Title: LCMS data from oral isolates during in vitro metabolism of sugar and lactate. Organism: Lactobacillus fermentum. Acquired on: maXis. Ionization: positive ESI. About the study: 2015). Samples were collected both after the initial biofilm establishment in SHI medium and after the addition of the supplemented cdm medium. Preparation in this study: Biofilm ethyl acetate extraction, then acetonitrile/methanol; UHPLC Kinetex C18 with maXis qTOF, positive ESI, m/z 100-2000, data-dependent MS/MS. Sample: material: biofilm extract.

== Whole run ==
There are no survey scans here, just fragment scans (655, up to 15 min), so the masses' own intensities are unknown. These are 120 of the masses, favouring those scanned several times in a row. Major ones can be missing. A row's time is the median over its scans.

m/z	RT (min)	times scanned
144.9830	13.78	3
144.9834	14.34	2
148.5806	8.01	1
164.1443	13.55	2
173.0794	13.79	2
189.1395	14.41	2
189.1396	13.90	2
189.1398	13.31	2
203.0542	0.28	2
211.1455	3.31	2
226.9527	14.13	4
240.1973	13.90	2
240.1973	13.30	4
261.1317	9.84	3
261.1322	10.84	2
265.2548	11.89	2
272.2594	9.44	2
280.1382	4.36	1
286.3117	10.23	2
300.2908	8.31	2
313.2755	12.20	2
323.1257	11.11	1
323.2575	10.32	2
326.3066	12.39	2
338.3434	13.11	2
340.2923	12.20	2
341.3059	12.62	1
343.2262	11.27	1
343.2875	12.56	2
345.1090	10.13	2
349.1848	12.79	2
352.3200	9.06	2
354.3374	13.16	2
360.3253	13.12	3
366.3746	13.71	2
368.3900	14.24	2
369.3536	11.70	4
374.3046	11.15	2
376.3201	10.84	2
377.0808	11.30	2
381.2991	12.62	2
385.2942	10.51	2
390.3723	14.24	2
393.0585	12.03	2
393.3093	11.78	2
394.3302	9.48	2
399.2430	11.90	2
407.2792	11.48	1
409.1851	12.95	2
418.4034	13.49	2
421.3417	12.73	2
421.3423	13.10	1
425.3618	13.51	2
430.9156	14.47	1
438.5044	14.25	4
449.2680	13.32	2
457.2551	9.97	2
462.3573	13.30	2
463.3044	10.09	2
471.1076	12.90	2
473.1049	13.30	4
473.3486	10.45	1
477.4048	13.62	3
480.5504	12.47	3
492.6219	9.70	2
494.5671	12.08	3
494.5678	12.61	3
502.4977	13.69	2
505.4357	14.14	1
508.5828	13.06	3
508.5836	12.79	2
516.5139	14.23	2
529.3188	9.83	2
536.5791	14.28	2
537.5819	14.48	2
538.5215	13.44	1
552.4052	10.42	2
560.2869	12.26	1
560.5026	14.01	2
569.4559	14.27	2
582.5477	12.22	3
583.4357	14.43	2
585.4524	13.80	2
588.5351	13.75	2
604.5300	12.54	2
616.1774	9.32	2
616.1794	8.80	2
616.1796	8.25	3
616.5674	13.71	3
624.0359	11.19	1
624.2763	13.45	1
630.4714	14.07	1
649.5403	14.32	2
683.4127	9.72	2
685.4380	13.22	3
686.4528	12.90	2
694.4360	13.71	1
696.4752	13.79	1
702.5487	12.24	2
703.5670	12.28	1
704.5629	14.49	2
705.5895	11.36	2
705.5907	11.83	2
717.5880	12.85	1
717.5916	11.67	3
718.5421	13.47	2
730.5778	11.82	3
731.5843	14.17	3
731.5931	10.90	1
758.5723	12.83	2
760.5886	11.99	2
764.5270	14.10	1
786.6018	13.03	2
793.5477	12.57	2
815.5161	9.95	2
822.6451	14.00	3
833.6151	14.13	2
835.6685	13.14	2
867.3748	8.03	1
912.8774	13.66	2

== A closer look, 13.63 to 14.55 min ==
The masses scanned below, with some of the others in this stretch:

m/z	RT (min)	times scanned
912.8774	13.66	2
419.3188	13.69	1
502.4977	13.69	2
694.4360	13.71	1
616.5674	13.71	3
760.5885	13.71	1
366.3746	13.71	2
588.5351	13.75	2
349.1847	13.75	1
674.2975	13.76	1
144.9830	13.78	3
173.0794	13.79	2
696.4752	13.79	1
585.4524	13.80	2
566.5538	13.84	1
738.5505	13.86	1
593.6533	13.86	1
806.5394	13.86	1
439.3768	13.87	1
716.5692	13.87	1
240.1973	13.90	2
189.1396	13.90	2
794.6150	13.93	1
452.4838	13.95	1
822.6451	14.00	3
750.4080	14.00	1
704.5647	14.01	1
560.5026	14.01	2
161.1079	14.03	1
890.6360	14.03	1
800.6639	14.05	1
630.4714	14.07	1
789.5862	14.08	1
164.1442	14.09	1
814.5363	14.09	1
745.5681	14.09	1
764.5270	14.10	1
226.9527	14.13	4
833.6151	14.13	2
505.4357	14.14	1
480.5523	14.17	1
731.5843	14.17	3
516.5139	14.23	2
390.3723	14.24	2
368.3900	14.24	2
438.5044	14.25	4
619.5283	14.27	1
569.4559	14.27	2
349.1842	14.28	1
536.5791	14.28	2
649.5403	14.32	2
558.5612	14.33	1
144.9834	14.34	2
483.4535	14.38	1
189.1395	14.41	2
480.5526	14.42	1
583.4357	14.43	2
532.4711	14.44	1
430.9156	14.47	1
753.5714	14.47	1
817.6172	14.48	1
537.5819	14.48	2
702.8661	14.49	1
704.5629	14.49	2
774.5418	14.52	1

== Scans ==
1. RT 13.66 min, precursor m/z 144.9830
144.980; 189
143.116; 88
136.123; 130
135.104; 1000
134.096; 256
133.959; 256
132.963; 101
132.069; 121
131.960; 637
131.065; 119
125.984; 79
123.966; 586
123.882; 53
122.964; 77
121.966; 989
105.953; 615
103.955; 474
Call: Likely inorganic or metal-containing ion. Estimated probability 0.80.

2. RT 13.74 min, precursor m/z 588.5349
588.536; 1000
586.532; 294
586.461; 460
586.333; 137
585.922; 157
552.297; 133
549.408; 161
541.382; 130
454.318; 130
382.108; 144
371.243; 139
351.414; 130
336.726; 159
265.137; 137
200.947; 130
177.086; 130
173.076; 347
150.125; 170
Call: Ion formula probably C36H71NNaO3+. Another ion of the same compound would help confirm this. Some main peaks are unassigned, so the spectrum may be mixed.

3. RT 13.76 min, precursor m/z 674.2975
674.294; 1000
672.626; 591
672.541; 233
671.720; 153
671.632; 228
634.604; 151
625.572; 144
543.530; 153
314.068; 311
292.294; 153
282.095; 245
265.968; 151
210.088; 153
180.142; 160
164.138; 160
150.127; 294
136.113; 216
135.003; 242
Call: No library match. No confident formula. Low-mass fragments fit 164.138 C6H18N3O2+, 136.113 C9H14N+.

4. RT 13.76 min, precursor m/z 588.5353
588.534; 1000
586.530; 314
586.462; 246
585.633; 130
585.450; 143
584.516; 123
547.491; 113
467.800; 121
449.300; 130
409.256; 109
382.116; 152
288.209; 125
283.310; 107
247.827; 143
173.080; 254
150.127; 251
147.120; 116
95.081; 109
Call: Ion formula C36H71NNaO3+; adduct and structure open. Another ion of the same compound would help confirm this.

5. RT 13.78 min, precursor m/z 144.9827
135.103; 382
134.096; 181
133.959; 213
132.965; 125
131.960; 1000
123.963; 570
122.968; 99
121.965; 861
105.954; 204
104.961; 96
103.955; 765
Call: Likely inorganic or metal-containing ion. Estimated probability 0.80.

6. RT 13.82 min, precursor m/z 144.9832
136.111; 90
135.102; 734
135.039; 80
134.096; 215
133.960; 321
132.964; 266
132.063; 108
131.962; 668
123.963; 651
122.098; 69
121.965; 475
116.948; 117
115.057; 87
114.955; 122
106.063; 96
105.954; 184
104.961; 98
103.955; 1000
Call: Likely inorganic or metal-containing ion. Estimated probability 0.80.

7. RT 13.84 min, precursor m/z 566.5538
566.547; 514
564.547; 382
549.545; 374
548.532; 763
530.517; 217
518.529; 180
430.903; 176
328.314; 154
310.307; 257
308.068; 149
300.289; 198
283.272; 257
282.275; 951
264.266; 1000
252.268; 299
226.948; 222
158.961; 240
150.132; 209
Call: The fragments point to ceramide: Cer 18:1;O2/18:0, C36H71NO3, [M+H]+. Double-bond positions are not determined.
Peak formulas, by exact mass: 252.268 C17H34N+ | 264.266 C18H34N+ | 300.289 C18H38NO2+ | 310.307 C20H40NO+ | 518.529 C35H68NO+ (CH4O2 lost) | 566.547 precursor

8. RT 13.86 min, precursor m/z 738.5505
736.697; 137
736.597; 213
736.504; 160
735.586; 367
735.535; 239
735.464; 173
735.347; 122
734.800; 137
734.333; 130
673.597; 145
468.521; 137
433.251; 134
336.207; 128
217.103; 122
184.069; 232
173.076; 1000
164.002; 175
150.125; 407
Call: Ion formula probably C40H77NNaO9+. Another ion of the same compound would help confirm this.

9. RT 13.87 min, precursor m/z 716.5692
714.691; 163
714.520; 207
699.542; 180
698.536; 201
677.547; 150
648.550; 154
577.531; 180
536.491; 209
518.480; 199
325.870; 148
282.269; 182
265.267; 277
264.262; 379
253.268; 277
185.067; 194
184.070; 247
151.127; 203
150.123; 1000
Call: Ion formula C40H78NO9+; adduct and structure open. A better scan would help confirm this. Some main peaks are unassigned, so the spectrum may be mixed.

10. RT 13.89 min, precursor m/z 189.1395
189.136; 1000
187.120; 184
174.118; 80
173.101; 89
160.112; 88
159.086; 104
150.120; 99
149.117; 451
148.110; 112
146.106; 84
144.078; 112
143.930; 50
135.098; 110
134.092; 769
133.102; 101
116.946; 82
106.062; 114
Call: Ion formula C12H17N2+; adduct and structure open. A better scan would help confirm this. Some main peaks are unassigned, so the spectrum may be mixed.

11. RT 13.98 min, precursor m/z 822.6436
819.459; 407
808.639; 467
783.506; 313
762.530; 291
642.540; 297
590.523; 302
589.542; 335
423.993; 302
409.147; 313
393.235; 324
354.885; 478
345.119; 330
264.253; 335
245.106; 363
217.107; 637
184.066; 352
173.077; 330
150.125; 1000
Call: Ion formula probably C46H89NNaO9+. Another ion of the same compound would help confirm this.

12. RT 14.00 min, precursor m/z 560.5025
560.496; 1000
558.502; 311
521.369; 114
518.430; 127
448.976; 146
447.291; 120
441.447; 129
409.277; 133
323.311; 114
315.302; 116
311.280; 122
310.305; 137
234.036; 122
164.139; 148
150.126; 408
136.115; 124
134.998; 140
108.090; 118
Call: Ion formula probably C34H67NNaO3+. Another ion of the same compound would help confirm this.

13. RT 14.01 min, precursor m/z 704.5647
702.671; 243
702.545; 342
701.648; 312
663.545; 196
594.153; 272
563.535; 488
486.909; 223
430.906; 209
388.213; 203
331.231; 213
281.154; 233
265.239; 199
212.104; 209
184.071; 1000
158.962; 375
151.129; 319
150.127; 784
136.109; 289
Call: Lipid: PC O-31:1 (C39H78NO7P, [M+H]+). Only the total of carbons and double bonds is known.
Peak formulas, by exact mass: 150.127 C10H16N+ | 184.071 C5H15NO4P+ | 212.104 C7H19NO4P+ | 281.154 C19H21O2+ | 563.535 C37H71O3+

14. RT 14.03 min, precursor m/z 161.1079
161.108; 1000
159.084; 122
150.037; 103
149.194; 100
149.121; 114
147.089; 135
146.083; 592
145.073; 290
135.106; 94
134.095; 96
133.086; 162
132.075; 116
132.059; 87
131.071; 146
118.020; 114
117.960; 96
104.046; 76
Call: Ion formula probably C10H13N2+. A better scan would help confirm this.

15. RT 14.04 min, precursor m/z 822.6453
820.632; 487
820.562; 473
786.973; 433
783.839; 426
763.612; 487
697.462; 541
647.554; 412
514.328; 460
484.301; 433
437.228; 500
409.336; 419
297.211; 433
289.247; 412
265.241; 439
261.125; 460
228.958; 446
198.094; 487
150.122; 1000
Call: Ion formula probably C46H89NNaO9+. Another ion of the same compound would help confirm this.

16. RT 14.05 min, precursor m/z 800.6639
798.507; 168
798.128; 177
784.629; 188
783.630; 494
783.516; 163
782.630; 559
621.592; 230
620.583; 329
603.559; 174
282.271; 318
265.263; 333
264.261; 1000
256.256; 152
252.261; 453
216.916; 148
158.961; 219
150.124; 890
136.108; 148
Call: Ion formula probably C46H90NO9+. A better scan would help confirm this. Some main peaks are unassigned, so the spectrum may be mixed.

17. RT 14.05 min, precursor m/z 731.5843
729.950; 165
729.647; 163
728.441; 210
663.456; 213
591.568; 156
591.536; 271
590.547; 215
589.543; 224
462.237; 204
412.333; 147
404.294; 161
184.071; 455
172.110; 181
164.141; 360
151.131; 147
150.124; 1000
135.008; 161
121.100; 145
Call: Ion formula probably C41H81NO7P+. What was isolated is the M+1 isotope of that ion.

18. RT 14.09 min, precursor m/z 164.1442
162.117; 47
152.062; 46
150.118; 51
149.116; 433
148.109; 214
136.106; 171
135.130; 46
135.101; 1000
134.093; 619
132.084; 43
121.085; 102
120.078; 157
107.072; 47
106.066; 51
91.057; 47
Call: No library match. No confident formula.

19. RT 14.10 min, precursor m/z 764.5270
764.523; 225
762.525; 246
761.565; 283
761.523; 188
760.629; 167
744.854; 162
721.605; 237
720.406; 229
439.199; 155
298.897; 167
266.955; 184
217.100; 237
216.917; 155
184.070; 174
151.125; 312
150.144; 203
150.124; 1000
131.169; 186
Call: Ion formula probably C43H75NO8P+. Some main peaks are unassigned, so the spectrum may be mixed.

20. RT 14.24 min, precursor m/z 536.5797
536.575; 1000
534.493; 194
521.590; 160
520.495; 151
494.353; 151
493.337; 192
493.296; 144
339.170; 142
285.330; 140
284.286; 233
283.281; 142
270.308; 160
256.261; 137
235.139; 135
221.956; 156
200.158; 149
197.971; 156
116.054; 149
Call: Ion formula probably C36H74NO+. A better scan would help confirm this. Some main peaks are unassigned, so the spectrum may be mixed.

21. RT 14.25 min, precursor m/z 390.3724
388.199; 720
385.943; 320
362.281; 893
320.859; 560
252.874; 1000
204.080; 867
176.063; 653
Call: Ion formula probably C24H49NNaO+. Another ion of the same compound would help confirm this.

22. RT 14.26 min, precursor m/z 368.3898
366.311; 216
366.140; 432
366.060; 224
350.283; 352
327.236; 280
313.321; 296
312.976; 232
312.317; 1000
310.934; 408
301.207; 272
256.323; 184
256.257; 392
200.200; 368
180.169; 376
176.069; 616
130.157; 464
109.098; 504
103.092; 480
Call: Ion formula probably C24H50NO+. A better scan would help confirm this.

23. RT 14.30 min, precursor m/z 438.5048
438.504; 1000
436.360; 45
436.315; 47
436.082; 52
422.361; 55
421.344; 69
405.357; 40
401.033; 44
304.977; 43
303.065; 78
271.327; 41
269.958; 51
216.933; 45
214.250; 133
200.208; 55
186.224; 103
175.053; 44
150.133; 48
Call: Ion formula probably C30H64N+.

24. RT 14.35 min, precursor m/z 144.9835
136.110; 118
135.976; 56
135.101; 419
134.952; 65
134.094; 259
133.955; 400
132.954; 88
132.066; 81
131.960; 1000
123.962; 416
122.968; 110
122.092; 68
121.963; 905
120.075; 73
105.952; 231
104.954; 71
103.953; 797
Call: Likely inorganic or metal-containing ion. Estimated probability 0.80.

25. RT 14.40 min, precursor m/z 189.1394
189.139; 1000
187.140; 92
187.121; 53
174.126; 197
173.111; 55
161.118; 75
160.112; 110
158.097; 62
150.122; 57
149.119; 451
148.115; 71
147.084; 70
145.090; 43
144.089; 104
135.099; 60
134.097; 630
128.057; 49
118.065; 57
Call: Ion formula C12H17N2+; adduct and structure open. A better scan would help confirm this. Estimated probability 0.96.
Peak formulas, by exact mass: 118.065 C8H8N+ (C4H9N lost) | 134.097 C9H12N+ (C3H5N lost) | 158.097 C11H12N+ (CH5N lost) | 160.112 C11H14N+ (CH3N lost) | 189.139 precursor

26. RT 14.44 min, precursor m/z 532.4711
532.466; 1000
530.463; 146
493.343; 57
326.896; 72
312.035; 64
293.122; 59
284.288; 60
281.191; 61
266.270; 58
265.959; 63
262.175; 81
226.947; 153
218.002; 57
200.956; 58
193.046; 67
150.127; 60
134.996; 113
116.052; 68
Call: Ion formula probably C32H63NNaO3+. Another ion of the same compound would help confirm this.

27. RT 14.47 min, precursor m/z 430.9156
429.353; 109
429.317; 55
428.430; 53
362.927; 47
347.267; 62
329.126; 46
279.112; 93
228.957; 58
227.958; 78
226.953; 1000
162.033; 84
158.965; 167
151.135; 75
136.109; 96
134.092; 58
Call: Likely salt cluster ion. Estimated probability 0.80.

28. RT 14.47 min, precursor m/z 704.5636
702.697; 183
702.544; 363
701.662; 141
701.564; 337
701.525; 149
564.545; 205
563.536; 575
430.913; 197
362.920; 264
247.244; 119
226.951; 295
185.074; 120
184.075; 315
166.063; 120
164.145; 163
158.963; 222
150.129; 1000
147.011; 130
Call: A weak lead: PE O-34:1, C39H78NO7P, [M+H]+. Estimated probability 0.54.
Peak formulas, by exact mass: 150.129 C10H16N+ | 164.145 C11H18N+ | 184.075 C12H10NO+ | 247.244 C18H31+ | 563.536 C37H71O3+

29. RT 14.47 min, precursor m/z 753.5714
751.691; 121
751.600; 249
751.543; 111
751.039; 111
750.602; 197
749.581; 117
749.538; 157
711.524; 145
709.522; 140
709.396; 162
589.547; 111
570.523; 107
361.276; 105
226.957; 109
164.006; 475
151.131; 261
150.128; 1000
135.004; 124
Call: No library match. No confident formula. Mass differences fit C3H6 to 711.524. Low-mass fragments fit 150.128 C10H16N+.

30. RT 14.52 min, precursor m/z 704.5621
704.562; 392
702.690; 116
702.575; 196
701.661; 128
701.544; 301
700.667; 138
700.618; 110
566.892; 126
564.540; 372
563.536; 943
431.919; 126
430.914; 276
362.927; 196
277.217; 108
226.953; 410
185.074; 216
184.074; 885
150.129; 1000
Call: Ion formula probably C39H79NO7P+. Estimated probability 0.59.
Peak formulas, by exact mass: 150.129 C10H16N+ | 277.217 C18H29O2+ | 563.536 C37H71O3+ | 704.562 precursor

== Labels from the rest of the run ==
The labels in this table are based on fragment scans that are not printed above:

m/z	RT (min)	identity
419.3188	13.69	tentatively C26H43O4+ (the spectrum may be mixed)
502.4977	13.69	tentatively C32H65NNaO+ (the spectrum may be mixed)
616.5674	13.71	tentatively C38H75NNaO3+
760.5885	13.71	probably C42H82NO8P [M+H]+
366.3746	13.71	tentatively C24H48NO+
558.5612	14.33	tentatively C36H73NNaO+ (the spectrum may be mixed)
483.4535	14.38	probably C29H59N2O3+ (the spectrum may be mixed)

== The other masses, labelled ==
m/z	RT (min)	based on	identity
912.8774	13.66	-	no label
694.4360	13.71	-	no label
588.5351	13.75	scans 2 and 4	tentatively C36H71NNaO3+ (the spectrum may be mixed)
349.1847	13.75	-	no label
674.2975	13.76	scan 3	no label
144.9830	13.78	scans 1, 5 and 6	probably an inorganic or metal-containing ion
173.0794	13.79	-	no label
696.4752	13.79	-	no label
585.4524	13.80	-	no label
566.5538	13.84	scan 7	Cer 18:1;O2/18:0, C36H71NO3 [M+H]+
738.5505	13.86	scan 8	tentatively C40H77NNaO9+
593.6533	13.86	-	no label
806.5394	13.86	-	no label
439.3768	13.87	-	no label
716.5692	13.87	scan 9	probably C40H78NO9+ (the spectrum may be mixed)
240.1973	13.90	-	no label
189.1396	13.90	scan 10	probably C12H17N2+ (the spectrum may be mixed)
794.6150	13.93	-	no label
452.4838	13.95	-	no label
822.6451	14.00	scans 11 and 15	tentatively C46H89NNaO9+
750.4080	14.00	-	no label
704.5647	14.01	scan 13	PC O-31:1, C39H78NO7P [M+H]+
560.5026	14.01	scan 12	tentatively C34H67NNaO3+
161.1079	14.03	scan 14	tentatively C10H13N2+
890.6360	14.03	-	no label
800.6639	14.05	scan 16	tentatively C46H90NO9+ (the spectrum may be mixed)
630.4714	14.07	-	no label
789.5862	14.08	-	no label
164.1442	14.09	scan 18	no label
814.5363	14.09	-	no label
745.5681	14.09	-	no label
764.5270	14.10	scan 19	tentatively C43H75NO8P+ (the spectrum may be mixed)
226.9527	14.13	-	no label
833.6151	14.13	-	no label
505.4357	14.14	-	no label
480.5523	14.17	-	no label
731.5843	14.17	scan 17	perhaps an isotope peak of C41H81NO7P+
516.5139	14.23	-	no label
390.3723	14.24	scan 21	tentatively C24H49NNaO+
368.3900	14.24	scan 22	tentatively C24H50NO+
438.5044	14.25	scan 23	tentatively C30H64N+
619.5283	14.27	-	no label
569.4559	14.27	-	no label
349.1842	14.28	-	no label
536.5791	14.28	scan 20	tentatively C36H74NO+ (the spectrum may be mixed)
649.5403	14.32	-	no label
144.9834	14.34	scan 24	probably an inorganic or metal-containing ion
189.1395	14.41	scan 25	probably C12H17N2+
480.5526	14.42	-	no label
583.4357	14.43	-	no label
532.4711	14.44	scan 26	tentatively C32H63NNaO3+
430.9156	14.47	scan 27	probably a salt cluster ion
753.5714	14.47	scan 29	no label
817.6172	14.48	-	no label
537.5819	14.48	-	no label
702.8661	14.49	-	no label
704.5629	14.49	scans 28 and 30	tentatively PE O-34:1, C39H78NO7P [M+H]+
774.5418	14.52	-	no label